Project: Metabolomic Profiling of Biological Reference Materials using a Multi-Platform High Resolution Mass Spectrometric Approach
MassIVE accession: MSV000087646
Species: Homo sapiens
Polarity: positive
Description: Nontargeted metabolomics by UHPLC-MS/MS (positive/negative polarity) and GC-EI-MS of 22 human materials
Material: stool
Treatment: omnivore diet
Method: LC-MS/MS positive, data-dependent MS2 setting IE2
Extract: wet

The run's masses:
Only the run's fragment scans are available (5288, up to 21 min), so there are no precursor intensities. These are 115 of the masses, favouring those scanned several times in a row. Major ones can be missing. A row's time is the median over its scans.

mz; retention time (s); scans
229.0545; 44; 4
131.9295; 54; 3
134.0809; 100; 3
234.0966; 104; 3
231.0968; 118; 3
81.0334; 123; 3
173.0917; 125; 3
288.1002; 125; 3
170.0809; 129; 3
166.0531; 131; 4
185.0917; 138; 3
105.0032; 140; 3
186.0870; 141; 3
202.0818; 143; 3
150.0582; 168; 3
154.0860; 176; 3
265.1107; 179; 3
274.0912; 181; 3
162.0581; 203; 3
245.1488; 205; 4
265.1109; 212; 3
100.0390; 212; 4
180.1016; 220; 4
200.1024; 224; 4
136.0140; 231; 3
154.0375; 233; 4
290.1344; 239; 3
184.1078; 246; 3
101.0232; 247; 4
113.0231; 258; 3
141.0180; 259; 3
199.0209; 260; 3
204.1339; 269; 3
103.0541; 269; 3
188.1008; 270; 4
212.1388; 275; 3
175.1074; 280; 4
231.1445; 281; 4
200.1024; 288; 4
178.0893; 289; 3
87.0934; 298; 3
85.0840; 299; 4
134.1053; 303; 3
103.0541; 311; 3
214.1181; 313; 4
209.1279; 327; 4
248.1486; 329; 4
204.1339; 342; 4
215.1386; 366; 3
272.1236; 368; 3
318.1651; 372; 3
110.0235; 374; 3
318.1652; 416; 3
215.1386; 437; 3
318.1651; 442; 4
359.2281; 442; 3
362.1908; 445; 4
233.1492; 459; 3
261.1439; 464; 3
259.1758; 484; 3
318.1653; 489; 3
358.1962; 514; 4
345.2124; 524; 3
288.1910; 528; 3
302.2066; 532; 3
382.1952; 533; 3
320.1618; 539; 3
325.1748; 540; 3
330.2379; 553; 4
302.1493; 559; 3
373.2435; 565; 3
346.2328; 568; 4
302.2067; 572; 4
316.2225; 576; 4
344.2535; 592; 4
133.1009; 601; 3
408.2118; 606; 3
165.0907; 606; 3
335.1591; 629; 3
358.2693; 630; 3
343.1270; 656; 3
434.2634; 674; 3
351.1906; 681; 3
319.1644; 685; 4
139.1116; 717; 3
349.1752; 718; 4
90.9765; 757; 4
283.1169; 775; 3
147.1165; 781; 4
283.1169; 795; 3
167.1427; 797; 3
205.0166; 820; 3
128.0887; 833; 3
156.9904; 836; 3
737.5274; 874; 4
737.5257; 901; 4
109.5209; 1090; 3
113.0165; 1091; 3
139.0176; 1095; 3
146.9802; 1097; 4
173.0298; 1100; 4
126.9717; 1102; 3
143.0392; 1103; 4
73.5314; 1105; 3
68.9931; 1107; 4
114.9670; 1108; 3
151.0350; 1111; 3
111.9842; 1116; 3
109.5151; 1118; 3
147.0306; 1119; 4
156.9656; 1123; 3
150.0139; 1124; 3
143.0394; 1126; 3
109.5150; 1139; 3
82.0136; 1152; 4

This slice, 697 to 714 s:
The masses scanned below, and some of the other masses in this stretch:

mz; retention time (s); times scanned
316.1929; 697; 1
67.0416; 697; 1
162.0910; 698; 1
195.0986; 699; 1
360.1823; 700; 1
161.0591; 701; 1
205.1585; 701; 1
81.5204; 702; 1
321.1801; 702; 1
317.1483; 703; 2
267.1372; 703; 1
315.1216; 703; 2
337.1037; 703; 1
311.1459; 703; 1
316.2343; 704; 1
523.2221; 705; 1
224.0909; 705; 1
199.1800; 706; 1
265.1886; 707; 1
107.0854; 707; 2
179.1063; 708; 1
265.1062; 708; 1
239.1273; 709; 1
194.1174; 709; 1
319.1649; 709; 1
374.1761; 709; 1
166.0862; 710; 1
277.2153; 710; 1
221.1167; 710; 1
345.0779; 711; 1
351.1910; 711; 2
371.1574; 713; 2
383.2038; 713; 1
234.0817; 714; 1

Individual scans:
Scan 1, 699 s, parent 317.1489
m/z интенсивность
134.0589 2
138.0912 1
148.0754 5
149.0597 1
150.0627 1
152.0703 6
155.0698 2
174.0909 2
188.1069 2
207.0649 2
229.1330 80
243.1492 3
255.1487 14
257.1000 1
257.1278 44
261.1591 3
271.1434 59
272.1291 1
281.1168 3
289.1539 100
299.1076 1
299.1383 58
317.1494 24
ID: Ion C17H21N2O4+, likely [M+H]+ of C17H20N2O4; structure open. (p = 0.86). Class: Tetrapyrroles and derivatives.
Chance of each structure for C17H20N2O4 [M+H]+: CCC1=C(C)C(=O)NC1=Cc1[nH]c(C=O)c(CCC(=O)O)c1C (in silico) (11%); CCC1=C(C)C(=Cc2[nH]c(C=O)c(CCC(=O)O)c2C)NC1=O (in silico) (5%); something else (84%)
Peaks: 148.0754 = C9H10NO+ loss of C8H11NO3; 152.0703 = C8H10NO2+ loss of C9H11NO2; 229.1330 = C14H17N2O+ loss of C3H4O3; 255.1487 = C16H19N2O+ loss of CH2O3; 257.1278 = C15H17N2O2+ loss of C2H4O2; 271.1434 = C16H19N2O2+ loss of CH2O2; 289.1539 = C16H21N2O3+ loss of CO; 299.1383 = C17H19N2O3+ loss of H2O; 317.1494 = C17H21N2O4+ (precursor)

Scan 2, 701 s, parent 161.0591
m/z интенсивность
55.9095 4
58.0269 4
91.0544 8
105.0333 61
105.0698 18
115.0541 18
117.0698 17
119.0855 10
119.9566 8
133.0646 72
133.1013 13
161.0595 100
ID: Ion formula C10H9O2+; adduct and structure open. (p = 1.00).
Peaks: 91.0544 = C7H7+ loss of C3H2O2; 105.0333 = C7H5O+ loss of C3H4O; 105.0698 = C8H9+ loss of C2O2; 115.0541 = C9H7+ loss of CH2O2; 117.0698 = C9H9+ loss of CO2; 133.0646 = C9H9O+ loss of CO; 161.0595 = C10H9O2+ (precursor)

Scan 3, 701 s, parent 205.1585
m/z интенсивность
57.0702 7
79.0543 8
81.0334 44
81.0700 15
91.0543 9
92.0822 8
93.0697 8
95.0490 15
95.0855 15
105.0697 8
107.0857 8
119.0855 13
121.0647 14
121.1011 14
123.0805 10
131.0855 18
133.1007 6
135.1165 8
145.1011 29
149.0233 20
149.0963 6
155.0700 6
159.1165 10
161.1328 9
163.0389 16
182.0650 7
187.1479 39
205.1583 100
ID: Ion formula C14H21O+; adduct and structure open. (p = 1.00).
Peaks: 57.0702 = C4H9+ loss of C10H12O; 79.0543 = C6H7+ loss of C8H14O; 81.0334 = C5H5O+ loss of C9H16; 81.0700 = C6H9+ loss of C8H12O; 91.0543 = C7H7+ loss of C7H14O; 93.0697 = C7H9+ loss of C7H12O; 95.0490 = C6H7O+ loss of C8H14; 95.0855 = C7H11+ loss of C7H10O; 105.0697 = C8H9+ loss of C6H12O; 107.0857 = C8H11+ loss of C6H10O; 119.0855 = C9H11+ loss of C5H10O; 121.0647 = C8H9O+ loss of C6H12; 121.1011 = C9H13+ loss of C5H8O; 123.0805 = C8H11O+ loss of C6H10; 131.0855 = C10H11+ loss of C4H10O; 133.1007 = C10H13+ loss of C4H8O; 135.1165 = C10H15+ loss of C4H6O; 145.1011 = C11H13+ loss of C3H8O; 149.0963 = C10H13O+ loss of C4H8; 159.1165 = C12H15+ loss of C2H6O; 161.1328 = C12H17+ loss of C2H4O; 187.1479 = C14H19+ loss of H2O; 205.1583 = C14H21O+ (precursor)

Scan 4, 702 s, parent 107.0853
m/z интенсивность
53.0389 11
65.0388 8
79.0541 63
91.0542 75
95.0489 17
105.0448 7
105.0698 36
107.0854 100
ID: Ion formula C8H11+; adduct and structure open. (p = 1.00).
Peaks: 53.0389 = C4H5+ loss of C4H6; 65.0388 = C5H5+ loss of C3H6; 79.0541 = C6H7+ loss of C2H4; 91.0542 = C7H7+ loss of CH4; 107.0854 = C8H11+ (precursor)

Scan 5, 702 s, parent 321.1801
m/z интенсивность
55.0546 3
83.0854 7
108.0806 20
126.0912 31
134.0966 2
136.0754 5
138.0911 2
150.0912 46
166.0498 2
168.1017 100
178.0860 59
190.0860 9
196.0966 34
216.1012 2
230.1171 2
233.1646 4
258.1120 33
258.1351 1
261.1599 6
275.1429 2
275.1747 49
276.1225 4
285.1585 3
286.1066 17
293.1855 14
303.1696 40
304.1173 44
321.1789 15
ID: Ion formula C17H25N2O4+; adduct and structure open. (p = 0.97).
Peaks: 83.0854 = C6H11+; 108.0806 = C7H10N+; 126.0912 = C7H12NO+ loss of C10H13NO3; 136.0754 = C8H10NO+ loss of C9H15NO3; 150.0912 = C9H12NO+ loss of C8H13NO3; 168.1017 = C9H14NO2+ loss of C8H11NO2; 178.0860 = C10H12NO2+ loss of C7H13NO2; 190.0860 = C11H12NO2+ loss of C6H13NO2; 196.0966 = C10H14NO3+ loss of C7H11NO; 258.1120 = C15H16NO3+; 261.1599 = C15H21N2O2+ loss of C2H4O2; 275.1747 = C16H23N2O2+ loss of CH2O2; 293.1855 = C16H25N2O3+ loss of CO; 303.1696 = C17H23N2O3+ loss of H2O; 321.1789 = C17H25N2O4+ (precursor)

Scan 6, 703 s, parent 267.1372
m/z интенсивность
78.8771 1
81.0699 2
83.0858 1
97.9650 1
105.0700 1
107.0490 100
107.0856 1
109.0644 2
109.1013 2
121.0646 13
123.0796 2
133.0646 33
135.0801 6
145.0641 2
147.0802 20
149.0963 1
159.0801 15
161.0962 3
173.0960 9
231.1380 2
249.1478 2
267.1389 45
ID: Ion C18H19O2+, likely [M+H]+ of C18H18O2; structure open. (p = 0.78).
Chance of each structure for C18H18O2 [M+H]+: 4b,5,6,10b,11,12-hexahydrochrysene-2,8-diol, Oc1ccc2c(c1)CCC1c3ccc(O)cc3CCC21 (8%); Oc1ccc2c(c1)CCC1(C2)Cc2ccc(O)cc2C1 (5%); Oc1ccc2c(c1)CC1(CC2)Cc2ccc(O)cc2C1 (4%); something else (83%)
Peaks: 107.0490 = C7H7O+ loss of C11H12O; 121.0646 = C8H9O+ loss of C10H10O; 133.0646 = C9H9O+ loss of C9H10O; 135.0801 = C9H11O+ loss of C9H8O; 147.0802 = C10H11O+ loss of C8H8O; 159.0801 = C11H11O+ loss of C7H8O; 173.0960 = C12H13O+ loss of C6H6O; 267.1389 = C18H19O2+ (precursor)

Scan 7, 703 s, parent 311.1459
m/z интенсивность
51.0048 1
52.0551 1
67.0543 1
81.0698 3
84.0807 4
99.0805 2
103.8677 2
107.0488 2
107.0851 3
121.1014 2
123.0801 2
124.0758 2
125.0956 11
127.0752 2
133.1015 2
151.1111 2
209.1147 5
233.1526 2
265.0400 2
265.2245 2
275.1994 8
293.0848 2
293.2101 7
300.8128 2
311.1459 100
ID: Low-mass fragments fit 151.1111 C10H15O+, 133.1015 C10H13+, 127.0752 C7H11O2+, 125.0956 C8H13O+, 123.0801 C8H11O+, 121.1014 C9H13+, 107.0851 C8H11+, 107.0488 C7H7O+, 99.0805 C6H11O+, 84.0807 C5H10N+, 81.0698 C6H9+, 67.0543 C5H7+. Possible markers: 84.0807 (lysine or pipecolate immonium). Formula: undetermined. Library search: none.

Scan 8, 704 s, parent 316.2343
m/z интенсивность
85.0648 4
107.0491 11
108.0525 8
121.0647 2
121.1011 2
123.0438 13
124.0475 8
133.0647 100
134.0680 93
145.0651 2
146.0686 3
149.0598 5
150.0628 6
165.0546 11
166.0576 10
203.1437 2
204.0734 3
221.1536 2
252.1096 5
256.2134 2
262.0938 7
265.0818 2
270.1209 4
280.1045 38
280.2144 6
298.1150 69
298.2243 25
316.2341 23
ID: Mass differences fit H2O to 298.2243. Low-mass fragments fit 107.0491 C7H7O+. Formula: undetermined. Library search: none.

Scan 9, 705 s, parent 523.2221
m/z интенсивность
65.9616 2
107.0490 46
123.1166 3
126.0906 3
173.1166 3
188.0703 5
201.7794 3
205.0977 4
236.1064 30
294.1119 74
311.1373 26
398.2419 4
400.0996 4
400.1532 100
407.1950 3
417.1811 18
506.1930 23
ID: Ion C32H31N2O5+, likely [M+H]+ of C32H30N2O5; structure open. (p = 0.92).
Peaks: 107.0490 = C7H7O+; 188.0703 = C11H10NO2+; 236.1064 = C16H14NO+; 294.1119 = C18H16NO3+; 400.1532 = C25H22NO4+ loss of C7H9NO; 417.1811 = C25H25N2O4+ loss of C7H6O

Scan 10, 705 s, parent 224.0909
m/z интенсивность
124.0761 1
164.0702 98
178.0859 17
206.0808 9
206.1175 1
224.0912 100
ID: Ion formula C11H14NO4+; adduct and structure open. (p = 0.99).
Peaks: 164.0702 = C9H10NO2+ loss of C2H4O2; 178.0859 = C10H12NO2+ loss of CH2O2; 206.0808 = C11H12NO3+ loss of H2O; 224.0912 = C11H14NO4+ (precursor)

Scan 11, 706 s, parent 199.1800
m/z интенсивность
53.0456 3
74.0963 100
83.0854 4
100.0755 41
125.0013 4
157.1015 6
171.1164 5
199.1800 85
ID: Ion C11H23N2O+, likely [M+H]+ of C11H22N2O; structure open. (p = 0.94). Class: Organic carbonic acids and derivatives.
Chance of each structure for C11H22N2O [M+H]+: 3-cyclohexyl-1,1-diethylurea, CCN(CC)C(=O)NC1CCCCC1 (20%); something else (80%)
Peaks: 74.0963 = C4H12N+ loss of C7H11NO; 100.0755 = C5H10NO+ loss of C6H13N; 199.1800 = C11H23N2O+ (precursor)

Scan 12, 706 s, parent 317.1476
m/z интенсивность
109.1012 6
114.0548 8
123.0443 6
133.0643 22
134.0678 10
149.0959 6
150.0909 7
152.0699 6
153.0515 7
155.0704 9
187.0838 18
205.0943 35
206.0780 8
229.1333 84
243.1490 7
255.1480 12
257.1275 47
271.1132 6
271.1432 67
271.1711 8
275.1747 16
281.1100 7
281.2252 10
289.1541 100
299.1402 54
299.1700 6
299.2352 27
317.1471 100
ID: Mass differences fit CH2O2 to 271.1432, C2H4O2 to 257.1275. Low-mass fragments fit 155.0704 C8H11O3+, 152.0699 C8H10NO2+, 150.0909 C9H12NO+, 149.0959 C10H13O+, 123.0443 C7H7O2+, 114.0548 C5H8NO2+, 109.1012 C8H13+. Formula: undetermined. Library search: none.

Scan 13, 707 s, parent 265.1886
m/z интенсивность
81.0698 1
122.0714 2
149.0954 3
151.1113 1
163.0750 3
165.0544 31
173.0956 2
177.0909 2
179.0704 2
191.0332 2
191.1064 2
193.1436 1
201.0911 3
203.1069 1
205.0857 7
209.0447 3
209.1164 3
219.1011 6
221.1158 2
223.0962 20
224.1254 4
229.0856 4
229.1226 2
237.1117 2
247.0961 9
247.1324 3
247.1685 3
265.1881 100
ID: Ion formula C13H26N2NaO2+; adduct and structure open. This ion alone may not settle the call.

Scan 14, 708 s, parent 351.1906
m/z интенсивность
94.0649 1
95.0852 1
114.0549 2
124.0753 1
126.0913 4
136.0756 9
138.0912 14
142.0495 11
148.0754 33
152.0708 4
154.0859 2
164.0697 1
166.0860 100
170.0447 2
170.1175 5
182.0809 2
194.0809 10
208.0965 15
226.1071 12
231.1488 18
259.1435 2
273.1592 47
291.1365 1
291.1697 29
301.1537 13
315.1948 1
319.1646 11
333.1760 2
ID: Tentative composition C18H27N2O5+. (p = 0.64).
Peaks: 126.0913 = C7H12NO+; 136.0756 = C8H10NO+; 138.0912 = C8H12NO+; 142.0495 = C6H8NO3+; 148.0754 = C9H10NO+; 166.0860 = C9H12NO2+ loss of C9H15NO3; 170.1175 = C9H16NO2+ loss of C9H11NO3; 194.0809 = C10H12NO3+ loss of C8H15NO2; 208.0965 = C11H14NO3+ loss of C7H13NO2; 226.1071 = C11H16NO4+ loss of C7H11NO; 231.1488 = C14H19N2O+ loss of C4H8O4; 273.1592 = C16H21N2O2+ loss of C2H6O3; 291.1697 = C16H23N2O3+ loss of C2H4O2; 301.1537 = C17H21N2O3+; 319.1646 = C17H23N2O4+ loss of CH4O

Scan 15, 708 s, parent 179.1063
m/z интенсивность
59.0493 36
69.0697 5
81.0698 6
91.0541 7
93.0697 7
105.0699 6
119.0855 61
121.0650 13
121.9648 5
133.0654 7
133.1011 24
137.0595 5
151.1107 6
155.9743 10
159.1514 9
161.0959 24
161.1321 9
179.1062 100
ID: Ion formula C11H15O2+; adduct and structure open. (p = 1.00).
Peaks: 59.0493 = C3H7O+ loss of C8H8O; 69.0697 = C5H9+ loss of C6H6O2; 81.0698 = C6H9+ loss of C5H6O2; 91.0541 = C7H7+ loss of C4H8O2; 93.0697 = C7H9+ loss of C4H6O2; 105.0699 = C8H9+ loss of C3H6O2; 119.0855 = C9H11+ loss of C2H4O2; 121.0650 = C8H9O+ loss of C3H6O; 133.0654 = C9H9O+ loss of C2H6O; 133.1011 = C10H13+ loss of CH2O2; 137.0595 = C8H9O2+ loss of C3H6; 151.1107 = C10H15O+ loss of CO; 161.0959 = C11H13O+ loss of H2O; 179.1062 = C11H15O2+ (precursor)

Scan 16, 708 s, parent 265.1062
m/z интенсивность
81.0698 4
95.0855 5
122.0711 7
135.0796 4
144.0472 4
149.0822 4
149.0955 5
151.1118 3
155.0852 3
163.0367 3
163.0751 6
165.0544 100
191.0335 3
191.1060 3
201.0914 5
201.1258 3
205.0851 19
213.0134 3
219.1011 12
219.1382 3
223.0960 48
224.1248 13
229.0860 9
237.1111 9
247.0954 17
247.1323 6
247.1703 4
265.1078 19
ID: Ion formula C14H17O5+; adduct and structure open. (p = 0.98).
Peaks: 95.0855 = C7H11+ loss of C7H6O5; 149.0955 = C10H13O+ loss of C4H4O4; 163.0751 = C10H11O2+ loss of C4H6O3; 165.0544 = C9H9O3+ loss of C5H8O2; 201.0914 = C13H13O2+ loss of CH2O2 + H2O; 205.0851 = C12H13O3+ loss of C2H4O2; 219.1011 = C13H15O3+ loss of CH2O2; 223.0960 = C12H15O4+ loss of C2H2O; 229.0860 = C14H13O3+ loss of 2 H2O; 237.1111 = C13H17O4+ loss of CO; 247.0954 = C14H15O4+ loss of H2O; 265.1078 = C14H17O5+ (precursor)

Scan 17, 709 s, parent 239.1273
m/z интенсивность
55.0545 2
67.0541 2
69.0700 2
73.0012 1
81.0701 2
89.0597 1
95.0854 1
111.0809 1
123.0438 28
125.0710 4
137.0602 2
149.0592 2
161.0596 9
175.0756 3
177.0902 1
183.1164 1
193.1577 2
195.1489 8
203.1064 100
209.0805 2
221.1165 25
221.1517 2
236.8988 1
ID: Ion C13H19O4+, likely [M+H]+ of C13H18O4; structure open. (p = 0.92).
Chance of each structure for C13H18O4 [M+H]+: 7-(3,5-dihydroxyphenyl)heptanoic acid, O=C(O)CCCCCCc1cc(O)cc(O)c1 (in silico) (19%); something else (81%)
Peaks: 123.0438 = C7H7O2+ loss of C6H12O2; 161.0596 = C10H9O2+; 203.1064 = C13H15O2+ loss of 2 H2O; 221.1165 = C13H17O3+ loss of H2O

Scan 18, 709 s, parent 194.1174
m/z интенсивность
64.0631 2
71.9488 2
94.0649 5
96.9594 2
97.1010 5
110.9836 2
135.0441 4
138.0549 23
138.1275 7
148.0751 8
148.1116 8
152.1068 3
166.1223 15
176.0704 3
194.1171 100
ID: Ion C11H16NO2+, likely [M+H]+ of C11H15NO2; structure open. (p = 0.91). Class: Benzene and substituted derivatives.
Chance of each structure for C11H15NO2 [M+H]+: Butyl 4-aminobenzoate, CCCCOC(=O)c1ccc(N)cc1 (35%); Isobutamben, CC(C)COC(=O)c1ccc(N)cc1 (5%); something else (60%)
Peaks: 94.0649 = C6H8N+ loss of C5H8O2; 97.1010 = C7H13+ loss of C4H3NO2; 135.0441 = C8H7O2+ loss of C3H9N; 138.0549 = C7H8NO2+ loss of C4H8; 138.1275 = C9H16N+ loss of C2O2; 148.0751 = C9H10NO+ loss of C2H6O; 148.1116 = C10H14N+ loss of CH2O2; 152.1068 = C9H14NO+ loss of C2H2O; 166.1223 = C10H16NO+ loss of CO; 194.1171 = C11H16NO2+ (precursor)

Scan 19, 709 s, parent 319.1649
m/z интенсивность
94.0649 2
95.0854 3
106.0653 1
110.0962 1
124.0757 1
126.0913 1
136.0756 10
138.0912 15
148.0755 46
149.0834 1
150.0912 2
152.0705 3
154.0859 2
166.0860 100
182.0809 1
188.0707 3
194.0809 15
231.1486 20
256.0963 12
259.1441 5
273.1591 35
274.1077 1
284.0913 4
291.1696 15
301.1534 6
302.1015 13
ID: Ion C17H23N2O4+, likely [M+H]+ of C17H22N2O4; structure open. (p = 0.91).
Peaks: 136.0756 = C8H10NO+ loss of C9H13NO3; 138.0912 = C8H12NO+ loss of C9H11NO3; 148.0755 = C9H10NO+ loss of C8H13NO3; 166.0860 = C9H12NO2+ loss of C8H11NO2; 194.0809 = C10H12NO3+ loss of C7H11NO; 231.1486 = C14H19N2O+ loss of C3H4O3; 256.0963 = C15H14NO3+; 259.1441 = C15H19N2O2+ loss of C2H4O2; 273.1591 = C16H21N2O2+ loss of CH2O2; 291.1696 = C16H23N2O3+ loss of CO; 301.1534 = C17H21N2O3+ loss of H2O

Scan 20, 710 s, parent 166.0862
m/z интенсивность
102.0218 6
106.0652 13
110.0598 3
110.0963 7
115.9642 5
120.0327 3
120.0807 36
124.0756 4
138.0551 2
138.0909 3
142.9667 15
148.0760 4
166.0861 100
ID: Ion formula C9H12NO2+; adduct and structure open. (p = 1.00).
Peaks: 106.0652 = C7H8N+ loss of C2H4O2; 110.0598 = C6H8NO+ loss of C3H4O; 110.0963 = C7H12N+ loss of C2O2; 120.0807 = C8H10N+ loss of CH2O2; 124.0756 = C7H10NO+ loss of C2H2O; 138.0551 = C7H8NO2+ loss of C2H4; 138.0909 = C8H12NO+ loss of CO; 148.0760 = C9H10NO+ loss of H2O; 166.0861 = C9H12NO2+ (precursor)

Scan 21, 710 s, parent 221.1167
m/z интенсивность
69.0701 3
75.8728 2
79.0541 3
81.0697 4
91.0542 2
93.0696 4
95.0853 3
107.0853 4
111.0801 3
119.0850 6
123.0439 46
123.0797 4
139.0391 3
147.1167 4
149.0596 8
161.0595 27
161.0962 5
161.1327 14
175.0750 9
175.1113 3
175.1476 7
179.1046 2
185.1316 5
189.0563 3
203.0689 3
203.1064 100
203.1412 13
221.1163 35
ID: Elutes with scan 17, and together they fit one molecule, C13H18O4, as [M+H]+ there and [M+H-H2O]+ here. So this ion is probably C13H17O3+.
Peaks: 119.0850 = C9H11+ loss of C4H6O3; 123.0439 = C7H7O2+ loss of C6H10O; 147.1167 = C11H15+ loss of C2H2O3; 149.0596 = C9H9O2+ loss of C4H8O; 161.0595 = C10H9O2+ loss of C3H8O; 161.0962 = C11H13O+ loss of C2H4O2; 175.0750 = C11H11O2+ loss of C2H6O; 203.1064 = C13H15O2+ loss of H2O; 221.1163 = C13H17O3+ (precursor)

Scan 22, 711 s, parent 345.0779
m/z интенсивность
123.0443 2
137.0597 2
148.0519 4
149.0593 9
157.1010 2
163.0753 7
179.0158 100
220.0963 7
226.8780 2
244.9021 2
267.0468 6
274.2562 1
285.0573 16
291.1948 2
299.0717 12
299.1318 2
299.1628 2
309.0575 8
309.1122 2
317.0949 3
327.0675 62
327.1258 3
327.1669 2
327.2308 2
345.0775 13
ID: Tentative composition C18H17O5S+. (p = 0.79).
Peaks: 149.0593 = C9H9O2+ loss of C9H8O3S; 163.0753 = C10H11O2+ loss of C8H6O3S; 179.0158 = C9H7O2S+ loss of C9H10O3; 267.0468 = C16H11O2S+ loss of C2H6O3; 285.0573 = C16H13O3S+ loss of C2H4O2; 309.0575 = C18H13O3S+ loss of 2 H2O; 327.0675 = C18H15O4S+ loss of H2O; 345.0775 = C18H17O5S+ (precursor)

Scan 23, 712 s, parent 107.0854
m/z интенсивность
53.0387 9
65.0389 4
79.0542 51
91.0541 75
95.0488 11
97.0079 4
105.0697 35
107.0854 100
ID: Ion formula C8H11+; adduct and structure open. (p = 1.00).
Peaks: 53.0387 = C4H5+ loss of C4H6; 65.0389 = C5H5+ loss of C3H6; 79.0542 = C6H7+ loss of C2H4; 91.0541 = C7H7+ loss of CH4; 107.0854 = C8H11+ (precursor)

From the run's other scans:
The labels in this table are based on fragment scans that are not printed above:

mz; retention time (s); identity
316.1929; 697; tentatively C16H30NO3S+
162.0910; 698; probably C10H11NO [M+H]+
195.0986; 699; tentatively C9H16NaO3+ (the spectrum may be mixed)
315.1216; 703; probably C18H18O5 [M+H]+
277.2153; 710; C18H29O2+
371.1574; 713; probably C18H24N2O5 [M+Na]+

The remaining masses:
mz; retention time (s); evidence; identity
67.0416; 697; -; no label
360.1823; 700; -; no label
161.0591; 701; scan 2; C10H9O2+
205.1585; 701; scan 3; C14H21O+
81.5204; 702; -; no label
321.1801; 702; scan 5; C17H25N2O4+
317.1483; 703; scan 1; probably C17H20N2O4 [M+H]+
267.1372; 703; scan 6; probably C18H18O2 [M+H]+
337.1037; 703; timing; probably [M+Na]+ of the molecule that gives 315.1216 (C18H18O5)
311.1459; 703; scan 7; no label
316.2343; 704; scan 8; no label
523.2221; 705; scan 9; probably C32H30N2O5 [M+H]+
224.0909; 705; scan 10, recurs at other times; C11H14NO4+ (perhaps background, or a peak's tail)
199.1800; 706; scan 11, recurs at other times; probably C11H22N2O [M+H]+ (perhaps background, or a peak's tail)
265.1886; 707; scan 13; probably C13H26N2NaO2+
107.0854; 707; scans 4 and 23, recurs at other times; C8H11+ (perhaps background, or a peak's tail)
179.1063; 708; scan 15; C11H15O2+
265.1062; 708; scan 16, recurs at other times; C14H17O5+ (perhaps background, or a peak's tail)
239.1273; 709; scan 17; probably C13H18O4 [M+H]+
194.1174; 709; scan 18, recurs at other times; probably C11H15NO2 [M+H]+ (perhaps background, or a peak's tail)
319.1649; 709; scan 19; probably C17H22N2O4 [M+H]+
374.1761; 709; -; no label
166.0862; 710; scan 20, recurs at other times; C9H12NO2+ (perhaps background, or a peak's tail)
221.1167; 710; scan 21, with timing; probably [M+H-H2O]+ of the molecule that gives 239.1273 (C13H18O4)
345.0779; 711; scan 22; tentatively C18H17O5S+
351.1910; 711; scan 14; tentatively C18H27N2O5+
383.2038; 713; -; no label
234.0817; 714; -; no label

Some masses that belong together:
- At 703 s, 2 masses probably come from one molecule, C18H18O5: 315.1216 [M+H]+ and 337.1037 [M+Na]+.
- At 709 s, 2 masses probably come from one molecule, C13H18O4: 239.1273 [M+H]+ and 221.1167 [M+H-H2O]+.